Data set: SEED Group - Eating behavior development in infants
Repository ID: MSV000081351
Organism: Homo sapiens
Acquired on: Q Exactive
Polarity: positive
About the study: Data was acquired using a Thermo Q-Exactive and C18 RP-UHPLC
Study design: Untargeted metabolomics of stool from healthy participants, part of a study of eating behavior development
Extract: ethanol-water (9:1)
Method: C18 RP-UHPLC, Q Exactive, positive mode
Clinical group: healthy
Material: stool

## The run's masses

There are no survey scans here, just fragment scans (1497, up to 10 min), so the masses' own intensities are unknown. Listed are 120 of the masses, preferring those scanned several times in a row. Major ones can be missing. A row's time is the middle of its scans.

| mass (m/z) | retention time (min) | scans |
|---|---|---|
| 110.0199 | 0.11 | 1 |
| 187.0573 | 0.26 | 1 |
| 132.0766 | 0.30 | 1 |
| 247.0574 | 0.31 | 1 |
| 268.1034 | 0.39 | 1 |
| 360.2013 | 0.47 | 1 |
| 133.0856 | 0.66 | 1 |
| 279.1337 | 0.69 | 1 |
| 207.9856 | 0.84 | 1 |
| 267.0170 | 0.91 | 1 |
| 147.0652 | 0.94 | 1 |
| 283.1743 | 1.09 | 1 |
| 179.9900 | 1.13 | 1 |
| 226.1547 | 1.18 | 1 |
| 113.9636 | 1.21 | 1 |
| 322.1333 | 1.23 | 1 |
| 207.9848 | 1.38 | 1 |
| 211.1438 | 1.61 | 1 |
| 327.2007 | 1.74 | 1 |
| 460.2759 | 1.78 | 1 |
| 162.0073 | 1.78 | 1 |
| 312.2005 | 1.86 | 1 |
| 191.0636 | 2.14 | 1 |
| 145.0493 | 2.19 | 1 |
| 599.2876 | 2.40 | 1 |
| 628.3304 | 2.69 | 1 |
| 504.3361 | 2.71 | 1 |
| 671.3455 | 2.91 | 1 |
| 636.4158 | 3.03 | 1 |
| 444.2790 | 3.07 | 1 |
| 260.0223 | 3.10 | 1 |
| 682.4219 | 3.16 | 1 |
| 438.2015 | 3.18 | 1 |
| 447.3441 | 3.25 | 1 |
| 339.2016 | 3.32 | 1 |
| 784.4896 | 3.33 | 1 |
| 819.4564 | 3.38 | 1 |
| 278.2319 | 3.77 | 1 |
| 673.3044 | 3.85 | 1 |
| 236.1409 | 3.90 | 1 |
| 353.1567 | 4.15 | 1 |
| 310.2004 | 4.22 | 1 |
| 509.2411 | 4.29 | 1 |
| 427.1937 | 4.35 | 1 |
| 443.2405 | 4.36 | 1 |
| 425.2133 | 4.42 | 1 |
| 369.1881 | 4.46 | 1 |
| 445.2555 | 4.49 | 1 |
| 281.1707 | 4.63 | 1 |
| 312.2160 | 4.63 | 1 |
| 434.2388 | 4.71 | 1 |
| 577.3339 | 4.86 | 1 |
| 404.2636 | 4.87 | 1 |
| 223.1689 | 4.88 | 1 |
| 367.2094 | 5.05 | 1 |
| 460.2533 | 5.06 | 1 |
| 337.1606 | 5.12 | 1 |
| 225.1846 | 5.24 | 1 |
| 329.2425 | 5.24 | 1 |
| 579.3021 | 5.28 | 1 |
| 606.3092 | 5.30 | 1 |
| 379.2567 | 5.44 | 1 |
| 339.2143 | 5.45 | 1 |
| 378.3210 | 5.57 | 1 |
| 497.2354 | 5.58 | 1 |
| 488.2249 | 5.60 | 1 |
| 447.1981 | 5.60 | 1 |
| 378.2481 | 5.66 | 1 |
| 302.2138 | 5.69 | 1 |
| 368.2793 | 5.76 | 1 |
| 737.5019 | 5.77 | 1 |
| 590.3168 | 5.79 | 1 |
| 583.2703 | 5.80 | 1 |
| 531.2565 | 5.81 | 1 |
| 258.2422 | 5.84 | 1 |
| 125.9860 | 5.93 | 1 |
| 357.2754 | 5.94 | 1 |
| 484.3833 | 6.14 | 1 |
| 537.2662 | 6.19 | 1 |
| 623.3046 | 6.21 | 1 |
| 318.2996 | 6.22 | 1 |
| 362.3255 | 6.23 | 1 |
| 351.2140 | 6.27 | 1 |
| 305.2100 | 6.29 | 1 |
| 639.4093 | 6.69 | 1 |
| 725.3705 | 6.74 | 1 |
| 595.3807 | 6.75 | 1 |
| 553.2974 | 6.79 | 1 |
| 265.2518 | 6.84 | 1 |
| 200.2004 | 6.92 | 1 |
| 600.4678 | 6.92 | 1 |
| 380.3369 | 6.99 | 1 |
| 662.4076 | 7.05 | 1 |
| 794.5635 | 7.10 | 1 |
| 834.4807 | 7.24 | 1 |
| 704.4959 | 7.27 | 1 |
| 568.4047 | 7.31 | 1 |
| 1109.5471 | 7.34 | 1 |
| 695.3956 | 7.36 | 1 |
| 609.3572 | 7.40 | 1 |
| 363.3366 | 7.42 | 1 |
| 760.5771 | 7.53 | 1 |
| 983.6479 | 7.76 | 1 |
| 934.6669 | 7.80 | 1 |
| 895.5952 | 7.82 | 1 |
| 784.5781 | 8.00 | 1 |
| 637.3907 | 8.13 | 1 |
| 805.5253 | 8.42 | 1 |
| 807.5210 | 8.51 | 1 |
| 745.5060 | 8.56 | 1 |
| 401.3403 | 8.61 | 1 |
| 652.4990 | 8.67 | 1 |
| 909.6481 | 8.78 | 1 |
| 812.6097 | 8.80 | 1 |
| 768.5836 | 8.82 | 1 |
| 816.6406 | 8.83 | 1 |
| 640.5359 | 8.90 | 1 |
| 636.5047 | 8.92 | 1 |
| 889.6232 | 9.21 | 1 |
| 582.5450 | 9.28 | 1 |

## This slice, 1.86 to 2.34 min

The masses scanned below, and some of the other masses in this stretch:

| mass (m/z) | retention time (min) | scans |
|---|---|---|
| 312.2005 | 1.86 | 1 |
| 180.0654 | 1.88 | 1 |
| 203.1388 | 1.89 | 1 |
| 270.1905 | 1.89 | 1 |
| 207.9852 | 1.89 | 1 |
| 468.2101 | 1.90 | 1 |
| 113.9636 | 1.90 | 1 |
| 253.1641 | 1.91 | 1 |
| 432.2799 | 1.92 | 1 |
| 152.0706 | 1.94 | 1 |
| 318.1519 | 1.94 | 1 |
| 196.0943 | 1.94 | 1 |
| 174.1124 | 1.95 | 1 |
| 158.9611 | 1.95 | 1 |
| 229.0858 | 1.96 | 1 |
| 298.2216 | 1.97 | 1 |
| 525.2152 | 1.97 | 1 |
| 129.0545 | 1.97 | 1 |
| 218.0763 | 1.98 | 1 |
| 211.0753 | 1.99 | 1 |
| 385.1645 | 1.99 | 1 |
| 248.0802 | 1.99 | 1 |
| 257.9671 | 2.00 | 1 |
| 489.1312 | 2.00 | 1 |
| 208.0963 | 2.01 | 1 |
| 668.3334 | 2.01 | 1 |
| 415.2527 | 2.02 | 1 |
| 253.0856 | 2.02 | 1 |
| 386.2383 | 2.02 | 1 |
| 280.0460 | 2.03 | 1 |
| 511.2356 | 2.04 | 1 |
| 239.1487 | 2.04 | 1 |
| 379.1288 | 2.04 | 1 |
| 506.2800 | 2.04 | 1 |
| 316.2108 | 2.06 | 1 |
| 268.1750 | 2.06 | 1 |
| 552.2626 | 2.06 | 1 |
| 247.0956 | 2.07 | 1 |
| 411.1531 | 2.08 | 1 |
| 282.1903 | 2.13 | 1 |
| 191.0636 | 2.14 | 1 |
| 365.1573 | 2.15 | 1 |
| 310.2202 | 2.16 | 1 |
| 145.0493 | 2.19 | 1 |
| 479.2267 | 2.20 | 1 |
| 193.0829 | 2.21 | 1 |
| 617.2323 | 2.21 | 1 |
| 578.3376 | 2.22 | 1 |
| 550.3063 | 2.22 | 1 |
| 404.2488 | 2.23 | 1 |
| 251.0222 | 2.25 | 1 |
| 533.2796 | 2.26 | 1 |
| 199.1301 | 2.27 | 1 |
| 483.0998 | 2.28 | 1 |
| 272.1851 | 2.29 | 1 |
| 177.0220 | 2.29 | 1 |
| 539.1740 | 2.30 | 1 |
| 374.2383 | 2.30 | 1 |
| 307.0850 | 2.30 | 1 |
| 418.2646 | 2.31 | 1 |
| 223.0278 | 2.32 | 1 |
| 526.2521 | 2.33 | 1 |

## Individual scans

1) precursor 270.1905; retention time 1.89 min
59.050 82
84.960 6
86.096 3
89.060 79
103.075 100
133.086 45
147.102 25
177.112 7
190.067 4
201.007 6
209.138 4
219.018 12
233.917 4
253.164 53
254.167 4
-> 2,5,8,11,14-Pentaoxahexadecan-16-ol, COCCOCCOCCOCCOCCO; C11H24O6, [M+NH4]+. No standard was run. (p = 0.91).
Fragment ions:
  253.164 C11H25O6+ loss of NH3
  177.112 C8H17O4+
  147.102 C7H15O3+
  103.075 C5H11O2+
  89.060 C4H9O2+
  59.050 C3H7O+
Ranked candidates for C11H24O6 [M+NH4]+:
  2,5,8,11,14-Pentaoxahexadecan-16-ol, COCCOCCOCCOCCOCCO 0.91
  something else 0.09

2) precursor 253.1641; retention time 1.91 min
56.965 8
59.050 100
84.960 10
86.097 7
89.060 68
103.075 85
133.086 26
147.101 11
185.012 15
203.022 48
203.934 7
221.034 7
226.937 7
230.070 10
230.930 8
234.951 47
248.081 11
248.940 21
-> Comes out with scan 1, and the two masses fit one molecule, C11H24O6, as [M+NH4]+ there and [M+H]+ here. Tentatively 2,5,8,11,14-Pentaoxahexadecan-16-ol, COCCOCCOCCOCCOCCO (C11H24O6, [M+H]+). (p = 0.56).
Fragment ions:
  147.101 C7H15O3+
  103.075 C5H11O2+
  89.060 C4H9O2+
  59.050 C3H7O+
Ranked candidates for C11H24O6 [M+H]+:
  2,5,8,11,14-Pentaoxahexadecan-16-ol, COCCOCCOCCOCCOCCO 0.56
  something else 0.44

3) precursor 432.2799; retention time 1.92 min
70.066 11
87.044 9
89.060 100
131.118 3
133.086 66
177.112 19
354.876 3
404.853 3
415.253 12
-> Likely Nonaethylene glycol, OCCOCCOCCOCCOCCOCCOCCOCCOCCO (C18H38O10, [M+NH4]+). (p = 0.86).
Fragment ions:
  415.253 C18H39O10+ loss of NH3
  177.112 C8H17O4+
  89.060 C4H9O2+
  87.044 C4H7O2+
Ranked candidates for C18H38O10 [M+NH4]+:
  Nonaethylene glycol, OCCOCCOCCOCCOCCOCCOCCOCCOCCO 0.86
  something else 0.14

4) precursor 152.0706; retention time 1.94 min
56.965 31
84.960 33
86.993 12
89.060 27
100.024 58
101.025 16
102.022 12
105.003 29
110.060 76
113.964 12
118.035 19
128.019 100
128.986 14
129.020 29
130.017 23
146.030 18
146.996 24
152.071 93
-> Likely formula C8H9NO2 ([M+H]+, ion C8H10NO2+). Much of the strong signal is not assigned to this ion.

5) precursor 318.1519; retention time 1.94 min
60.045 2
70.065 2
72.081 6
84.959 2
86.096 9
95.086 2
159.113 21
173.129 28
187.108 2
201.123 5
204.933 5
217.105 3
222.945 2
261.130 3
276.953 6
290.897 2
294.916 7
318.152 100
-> Best ion formula, uncertain: C18H24NO2S+. This scan alone may not settle the call.

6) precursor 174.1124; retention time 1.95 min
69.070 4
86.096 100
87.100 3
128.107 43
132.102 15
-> [M+H]+ of C8H15NO3; a weak lead is N-acetyl-l-leucine, CC(=O)NC(CC(C)C)C(=O)O or something close to it. (p = 0.64). Likely class: Carboxylic acids and derivatives.
Fragment ions:
  132.102 C6H14NO2+ loss of C2H2O
  128.107 C7H14NO+ loss of CH2O2
  86.096 C5H12N+ loss of C3H4O3

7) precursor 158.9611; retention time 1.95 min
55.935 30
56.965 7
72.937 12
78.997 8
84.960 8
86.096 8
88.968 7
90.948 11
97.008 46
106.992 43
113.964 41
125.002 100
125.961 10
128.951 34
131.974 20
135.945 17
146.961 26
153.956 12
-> Reads as iron adduct ion (FeC3H5NO3+). (p = 0.96)

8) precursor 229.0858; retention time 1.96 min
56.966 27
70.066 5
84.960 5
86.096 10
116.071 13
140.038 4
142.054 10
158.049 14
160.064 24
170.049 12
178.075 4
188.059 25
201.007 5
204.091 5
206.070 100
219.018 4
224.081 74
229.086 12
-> Reads as calcium adduct ion (CaC8H17N2O3+). (p = 0.58)

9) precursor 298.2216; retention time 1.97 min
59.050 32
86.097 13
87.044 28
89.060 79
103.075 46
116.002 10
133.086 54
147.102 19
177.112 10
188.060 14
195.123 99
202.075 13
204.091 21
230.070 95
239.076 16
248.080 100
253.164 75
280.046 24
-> Neutral losses: C2H7N to 253.164. By mass alone: 89.060 C4H9O2+, 87.044 C4H7O2+, 86.097 C5H12N+, 59.050 C3H7O+. No confident formula. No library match.

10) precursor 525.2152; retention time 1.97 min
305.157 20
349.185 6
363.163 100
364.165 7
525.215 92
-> Best ion formula, uncertain: C20H38NaO14+. (p = 0.66).
Fragment ions:
  525.215 precursor
  363.163 C14H28NaO9+
  305.157 C12H26NaO7+

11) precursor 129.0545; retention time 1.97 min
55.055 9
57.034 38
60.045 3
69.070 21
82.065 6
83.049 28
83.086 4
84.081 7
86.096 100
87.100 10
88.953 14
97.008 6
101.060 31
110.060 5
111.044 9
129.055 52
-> Neutral losses: CO to 101.060, CH2O2 to 83.049. By mass alone: 83.049 C5H7O+, 69.070 C5H9+, 57.034 C3H5O+, 55.055 C4H7+. No confident formula. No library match.

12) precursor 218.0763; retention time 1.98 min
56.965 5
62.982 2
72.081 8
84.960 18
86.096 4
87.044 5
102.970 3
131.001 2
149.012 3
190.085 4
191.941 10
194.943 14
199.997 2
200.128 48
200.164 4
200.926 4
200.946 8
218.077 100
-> Comes out with scan 6, and the two masses fit one molecule, C8H15NO3, as [M+H]+ there and [M+2Na-H]+ here. Without that clue: By mass alone: 87.044 C4H7O2+. No confident formula. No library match.

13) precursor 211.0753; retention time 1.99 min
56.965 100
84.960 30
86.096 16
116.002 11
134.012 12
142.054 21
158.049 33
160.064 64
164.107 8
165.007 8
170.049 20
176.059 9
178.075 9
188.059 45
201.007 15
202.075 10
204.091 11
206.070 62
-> Reads as calcium adduct ion (CaC8H15N2O2+). (p = 0.51)

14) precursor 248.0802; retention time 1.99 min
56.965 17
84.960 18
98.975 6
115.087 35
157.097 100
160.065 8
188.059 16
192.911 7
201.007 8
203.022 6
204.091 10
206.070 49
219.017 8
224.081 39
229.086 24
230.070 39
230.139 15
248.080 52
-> Neutral losses: H2O to 230.070, C2H2O to 206.070, C2H4O2 to 188.059. By mass alone: 157.097 C7H13N2O2+, 115.087 C5H11N2O+. Ranked ion formulas (unconfirmed): C7H14N5O3S+ 0.49. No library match.

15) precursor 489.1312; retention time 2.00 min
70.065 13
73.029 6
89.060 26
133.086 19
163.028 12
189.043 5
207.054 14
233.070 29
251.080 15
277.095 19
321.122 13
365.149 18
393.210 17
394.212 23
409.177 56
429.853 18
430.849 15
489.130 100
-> Neutral losses: SO3 to 409.177. By mass alone: 89.060 C4H9O2+, 73.029 C3H5O2+, 70.065 C4H8N+. No confident formula. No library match.

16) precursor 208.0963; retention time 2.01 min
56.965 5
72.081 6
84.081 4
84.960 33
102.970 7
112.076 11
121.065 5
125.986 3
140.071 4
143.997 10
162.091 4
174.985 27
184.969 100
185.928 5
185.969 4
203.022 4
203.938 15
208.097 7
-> Best ion formula, uncertain: C11H14NO3+. Much of the strong signal is not assigned to this ion.

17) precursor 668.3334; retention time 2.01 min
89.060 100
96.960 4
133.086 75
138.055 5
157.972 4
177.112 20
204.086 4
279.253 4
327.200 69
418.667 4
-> By mass alone: 89.060 C4H9O2+. No confident formula. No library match.

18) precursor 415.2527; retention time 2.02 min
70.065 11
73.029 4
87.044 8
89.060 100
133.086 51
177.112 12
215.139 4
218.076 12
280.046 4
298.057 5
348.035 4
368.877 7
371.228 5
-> By mass alone: 89.060 C4H9O2+, 87.044 C4H7O2+, 70.065 C4H8N+. No confident formula. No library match.

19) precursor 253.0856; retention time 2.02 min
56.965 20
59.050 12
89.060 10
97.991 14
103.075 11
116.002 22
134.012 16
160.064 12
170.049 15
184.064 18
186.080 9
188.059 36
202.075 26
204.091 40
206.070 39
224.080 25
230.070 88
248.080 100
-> Reads as calcium adduct ion (CaC10H17N2O3+). (p = 0.66)

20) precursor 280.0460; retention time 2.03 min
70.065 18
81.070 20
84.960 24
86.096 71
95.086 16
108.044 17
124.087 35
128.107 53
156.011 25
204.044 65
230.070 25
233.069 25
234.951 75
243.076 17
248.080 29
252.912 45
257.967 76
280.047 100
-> By mass alone: 108.044 C6H6NO+, 70.065 C4H8N+. No confident formula. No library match.

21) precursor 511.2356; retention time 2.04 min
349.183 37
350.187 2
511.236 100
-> Likely formula C20H40O13 ([M+Na]+, ion C20H40NaO13+). Another ion of the same compound would help confirm this. (p = 0.90).
Fragment ions:
  511.236 precursor
  349.183 C14H30NaO8+

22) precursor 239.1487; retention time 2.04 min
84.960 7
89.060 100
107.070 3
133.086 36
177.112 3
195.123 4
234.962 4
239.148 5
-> Likely pentaethylene glycol, OCCOCCOCCOCCOCCO (C10H22O6, [M+H]+). (p = 0.86). Likely class: Organooxygen compounds.
Fragment ions:
  239.148 precursor
  89.060 C4H9O2+
Ranked candidates for C10H22O6 [M+H]+:
  pentaethylene glycol, OCCOCCOCCOCCOCCO 0.86
  something else 0.14

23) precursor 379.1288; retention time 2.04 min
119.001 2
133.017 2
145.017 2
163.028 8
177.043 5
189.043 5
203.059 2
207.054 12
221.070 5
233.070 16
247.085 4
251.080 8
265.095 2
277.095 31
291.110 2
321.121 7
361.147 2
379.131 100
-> Likely metal adduct ion. (p = 0.52)

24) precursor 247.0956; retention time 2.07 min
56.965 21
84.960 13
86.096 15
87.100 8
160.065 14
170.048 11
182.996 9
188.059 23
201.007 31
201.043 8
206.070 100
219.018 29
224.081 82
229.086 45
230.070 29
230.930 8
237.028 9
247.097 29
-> Reads as calcium adduct ion (CaC8H19N2O4+). (p = 0.67)

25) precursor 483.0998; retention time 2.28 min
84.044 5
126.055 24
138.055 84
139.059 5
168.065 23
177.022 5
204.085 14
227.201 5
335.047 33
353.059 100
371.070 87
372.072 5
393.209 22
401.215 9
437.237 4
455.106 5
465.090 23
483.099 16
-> Neutral losses: H2O to 465.090. Ranked ion formulas (unconfirmed): C21H20N2NaO10+ 0.53; C27H19N2O5S+ 0.39. The first would be C21H20N2O10 as [M+Na]+. Under C21H20N2NaO10+: assigned product ions: 465.090 C21H18N2NaO9+, 455.106 C20H20N2NaO9+, 353.059 C12H14N2NaO9+, 335.047 C12H12N2NaO8+, 168.065 C8H10NO3+, 138.055 C7H8NO2+, 126.055 C6H8NO2+, 84.044 C4H6NO+. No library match.

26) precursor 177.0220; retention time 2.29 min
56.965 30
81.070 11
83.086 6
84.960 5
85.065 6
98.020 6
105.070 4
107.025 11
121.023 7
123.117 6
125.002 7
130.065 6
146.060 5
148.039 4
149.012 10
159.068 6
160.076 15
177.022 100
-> Reads as calcium adduct ion (CaC5H12NOCl+). (p = 0.54)

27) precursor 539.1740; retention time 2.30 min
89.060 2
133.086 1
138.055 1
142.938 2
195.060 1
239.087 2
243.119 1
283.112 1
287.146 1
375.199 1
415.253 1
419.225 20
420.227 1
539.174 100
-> By mass alone: 89.060 C4H9O2+. No confident formula. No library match.

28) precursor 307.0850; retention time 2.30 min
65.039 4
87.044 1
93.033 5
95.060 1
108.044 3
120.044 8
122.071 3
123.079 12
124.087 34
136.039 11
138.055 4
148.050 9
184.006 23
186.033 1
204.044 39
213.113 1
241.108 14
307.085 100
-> Likely Cc1cc(C)nc(NS(=O)(=O)c2ccc(NC=O)cc2)n1 (C13H14N4O3S, [M+H]+). (p = 0.73).
Fragment ions:
  307.085 precursor
  241.108 C13H13N4O+ loss of H2O2S
  204.044 C6H10N3O3S+
  184.006 C7H6NO3S+
  148.050 C7H6N3O+
  138.055 C7H8NO2+
  136.039 C7H6NO2+
  124.087 C6H10N3+
  123.079 C6H9N3+•
  122.071 C6H8N3+
  120.044 C7H6NO+
  108.044 C6H6NO+
  93.033 C6H5O+
  65.039 C5H5+
Ranked candidates for C13H14N4O3S [M+H]+:
  Cc1cc(C)nc(NS(=O)(=O)c2ccc(NC=O)cc2)n1 0.73
  something else 0.27

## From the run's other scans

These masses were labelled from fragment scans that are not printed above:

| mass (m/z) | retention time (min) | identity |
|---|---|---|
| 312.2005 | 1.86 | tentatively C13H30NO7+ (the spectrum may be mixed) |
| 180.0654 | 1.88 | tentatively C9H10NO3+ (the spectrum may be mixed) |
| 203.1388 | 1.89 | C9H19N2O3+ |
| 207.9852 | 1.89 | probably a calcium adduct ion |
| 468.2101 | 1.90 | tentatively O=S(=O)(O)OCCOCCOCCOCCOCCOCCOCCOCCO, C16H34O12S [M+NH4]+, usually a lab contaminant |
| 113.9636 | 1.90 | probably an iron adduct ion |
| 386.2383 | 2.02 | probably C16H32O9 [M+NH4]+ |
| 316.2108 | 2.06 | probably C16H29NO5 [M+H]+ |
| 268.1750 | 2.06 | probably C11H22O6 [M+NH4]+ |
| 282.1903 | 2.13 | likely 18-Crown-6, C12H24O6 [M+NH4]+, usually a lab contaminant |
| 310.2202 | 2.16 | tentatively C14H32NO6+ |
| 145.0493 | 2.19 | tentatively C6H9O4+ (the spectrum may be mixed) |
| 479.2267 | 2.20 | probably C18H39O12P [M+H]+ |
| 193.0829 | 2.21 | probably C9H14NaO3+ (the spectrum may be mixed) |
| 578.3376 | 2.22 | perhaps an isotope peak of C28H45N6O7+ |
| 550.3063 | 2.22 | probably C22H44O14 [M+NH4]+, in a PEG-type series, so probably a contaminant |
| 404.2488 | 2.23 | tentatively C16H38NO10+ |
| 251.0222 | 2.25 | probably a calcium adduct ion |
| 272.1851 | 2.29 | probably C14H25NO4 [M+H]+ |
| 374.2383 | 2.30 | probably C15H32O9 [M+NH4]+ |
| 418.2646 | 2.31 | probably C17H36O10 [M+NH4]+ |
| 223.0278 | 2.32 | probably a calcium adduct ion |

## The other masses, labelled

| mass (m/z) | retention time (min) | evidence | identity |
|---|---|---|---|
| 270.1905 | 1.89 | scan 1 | 2,5,8,11,14-Pentaoxahexadecan-16-ol, C11H24O6 [M+NH4]+, usually a lab contaminant |
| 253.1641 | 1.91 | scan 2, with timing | probably [M+H]+ of the molecule that gives 270.1905 (2,5,8,11,14-Pentaoxahexadecan-16-ol), usually a lab contaminant |
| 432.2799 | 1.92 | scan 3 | likely Nonaethylene glycol, C18H38O10 [M+NH4]+, usually a lab contaminant |
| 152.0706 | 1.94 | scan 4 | probably C8H9NO2 [M+H]+ (the spectrum may be mixed) |
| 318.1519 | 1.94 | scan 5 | tentatively C18H24NO2S+ |
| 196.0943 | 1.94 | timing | probably [M+Na]+ of the molecule that gives 174.1124 (tentatively N-acetyl-l-leucine or an isomer) |
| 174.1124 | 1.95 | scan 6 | tentatively N-acetyl-l-leucine or an isomer, C8H15NO3 [M+H]+ |
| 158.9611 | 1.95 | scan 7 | probably an iron adduct ion |
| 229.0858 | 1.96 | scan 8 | probably a calcium adduct ion |
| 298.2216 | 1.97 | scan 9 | unlabelled |
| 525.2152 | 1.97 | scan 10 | tentatively C20H38NaO14+ |
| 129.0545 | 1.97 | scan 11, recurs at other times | unlabelled (perhaps background, or a peak's tail) |
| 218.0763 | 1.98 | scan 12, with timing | probably [M+2Na-H]+ of the molecule that gives 174.1124 (tentatively N-acetyl-l-leucine or an isomer) |
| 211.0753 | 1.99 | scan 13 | probably a calcium adduct ion |
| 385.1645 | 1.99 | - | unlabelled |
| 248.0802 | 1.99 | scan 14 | unlabelled |
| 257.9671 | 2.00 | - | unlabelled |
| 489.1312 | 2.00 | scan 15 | unlabelled |
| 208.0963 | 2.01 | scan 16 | tentatively C11H14NO3+ (the spectrum may be mixed) |
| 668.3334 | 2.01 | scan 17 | unlabelled |
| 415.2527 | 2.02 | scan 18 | unlabelled |
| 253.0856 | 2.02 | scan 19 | probably a calcium adduct ion |
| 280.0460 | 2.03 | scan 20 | unlabelled |
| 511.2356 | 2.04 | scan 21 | probably C20H40O13 [M+Na]+ |
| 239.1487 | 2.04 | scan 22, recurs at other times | likely pentaethylene glycol, C10H22O6 [M+H]+, usually a lab contaminant (perhaps background, or a peak's tail) |
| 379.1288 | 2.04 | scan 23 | probably a metal adduct ion |
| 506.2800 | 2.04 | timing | probably [M+NH4]+ of the molecule that gives 511.2356 (C20H40O13) |
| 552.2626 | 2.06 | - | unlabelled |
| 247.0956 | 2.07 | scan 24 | probably a calcium adduct ion |
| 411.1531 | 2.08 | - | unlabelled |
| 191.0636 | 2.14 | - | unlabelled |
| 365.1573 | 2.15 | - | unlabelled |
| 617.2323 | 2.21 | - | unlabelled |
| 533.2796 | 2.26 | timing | probably [M+H]+ of the molecule that gives 550.3063 (C22H44O14), in a PEG-type series, so probably a contaminant |
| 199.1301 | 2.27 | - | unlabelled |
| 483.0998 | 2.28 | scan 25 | unlabelled |
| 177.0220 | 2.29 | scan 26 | probably a calcium adduct ion |
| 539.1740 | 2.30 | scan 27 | unlabelled |
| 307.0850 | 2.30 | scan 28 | likely Cc1cc(C)nc(NS(=O)(=O)c2ccc(NC=O)cc2)n1, C13H14N4O3S [M+H]+ |
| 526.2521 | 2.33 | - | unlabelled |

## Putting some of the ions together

- At 1.89 min, 2 masses probably come from one molecule, 2,5,8,11,14-Pentaoxahexadecan-16-ol (C11H24O6), usually a lab contaminant: 270.1905 [M+NH4]+ and 253.1641 [M+H]+.
- At 1.95 min, 3 masses probably come from one molecule, tentatively N-acetyl-l-leucine or an isomer (C8H15NO3): 174.1124 [M+H]+, 196.0943 [M+Na]+ and 218.0763 [M+2Na-H]+.
- At 2.04 min, 2 masses probably come from one molecule, C20H40O13: 511.2356 [M+Na]+ and 506.2800 [M+NH4]+.
- At 2.22 min, 2 masses probably come from one molecule, C22H44O14, in a PEG-type series, so probably a contaminant: 550.3063 [M+NH4]+ and 533.2796 [M+H]+.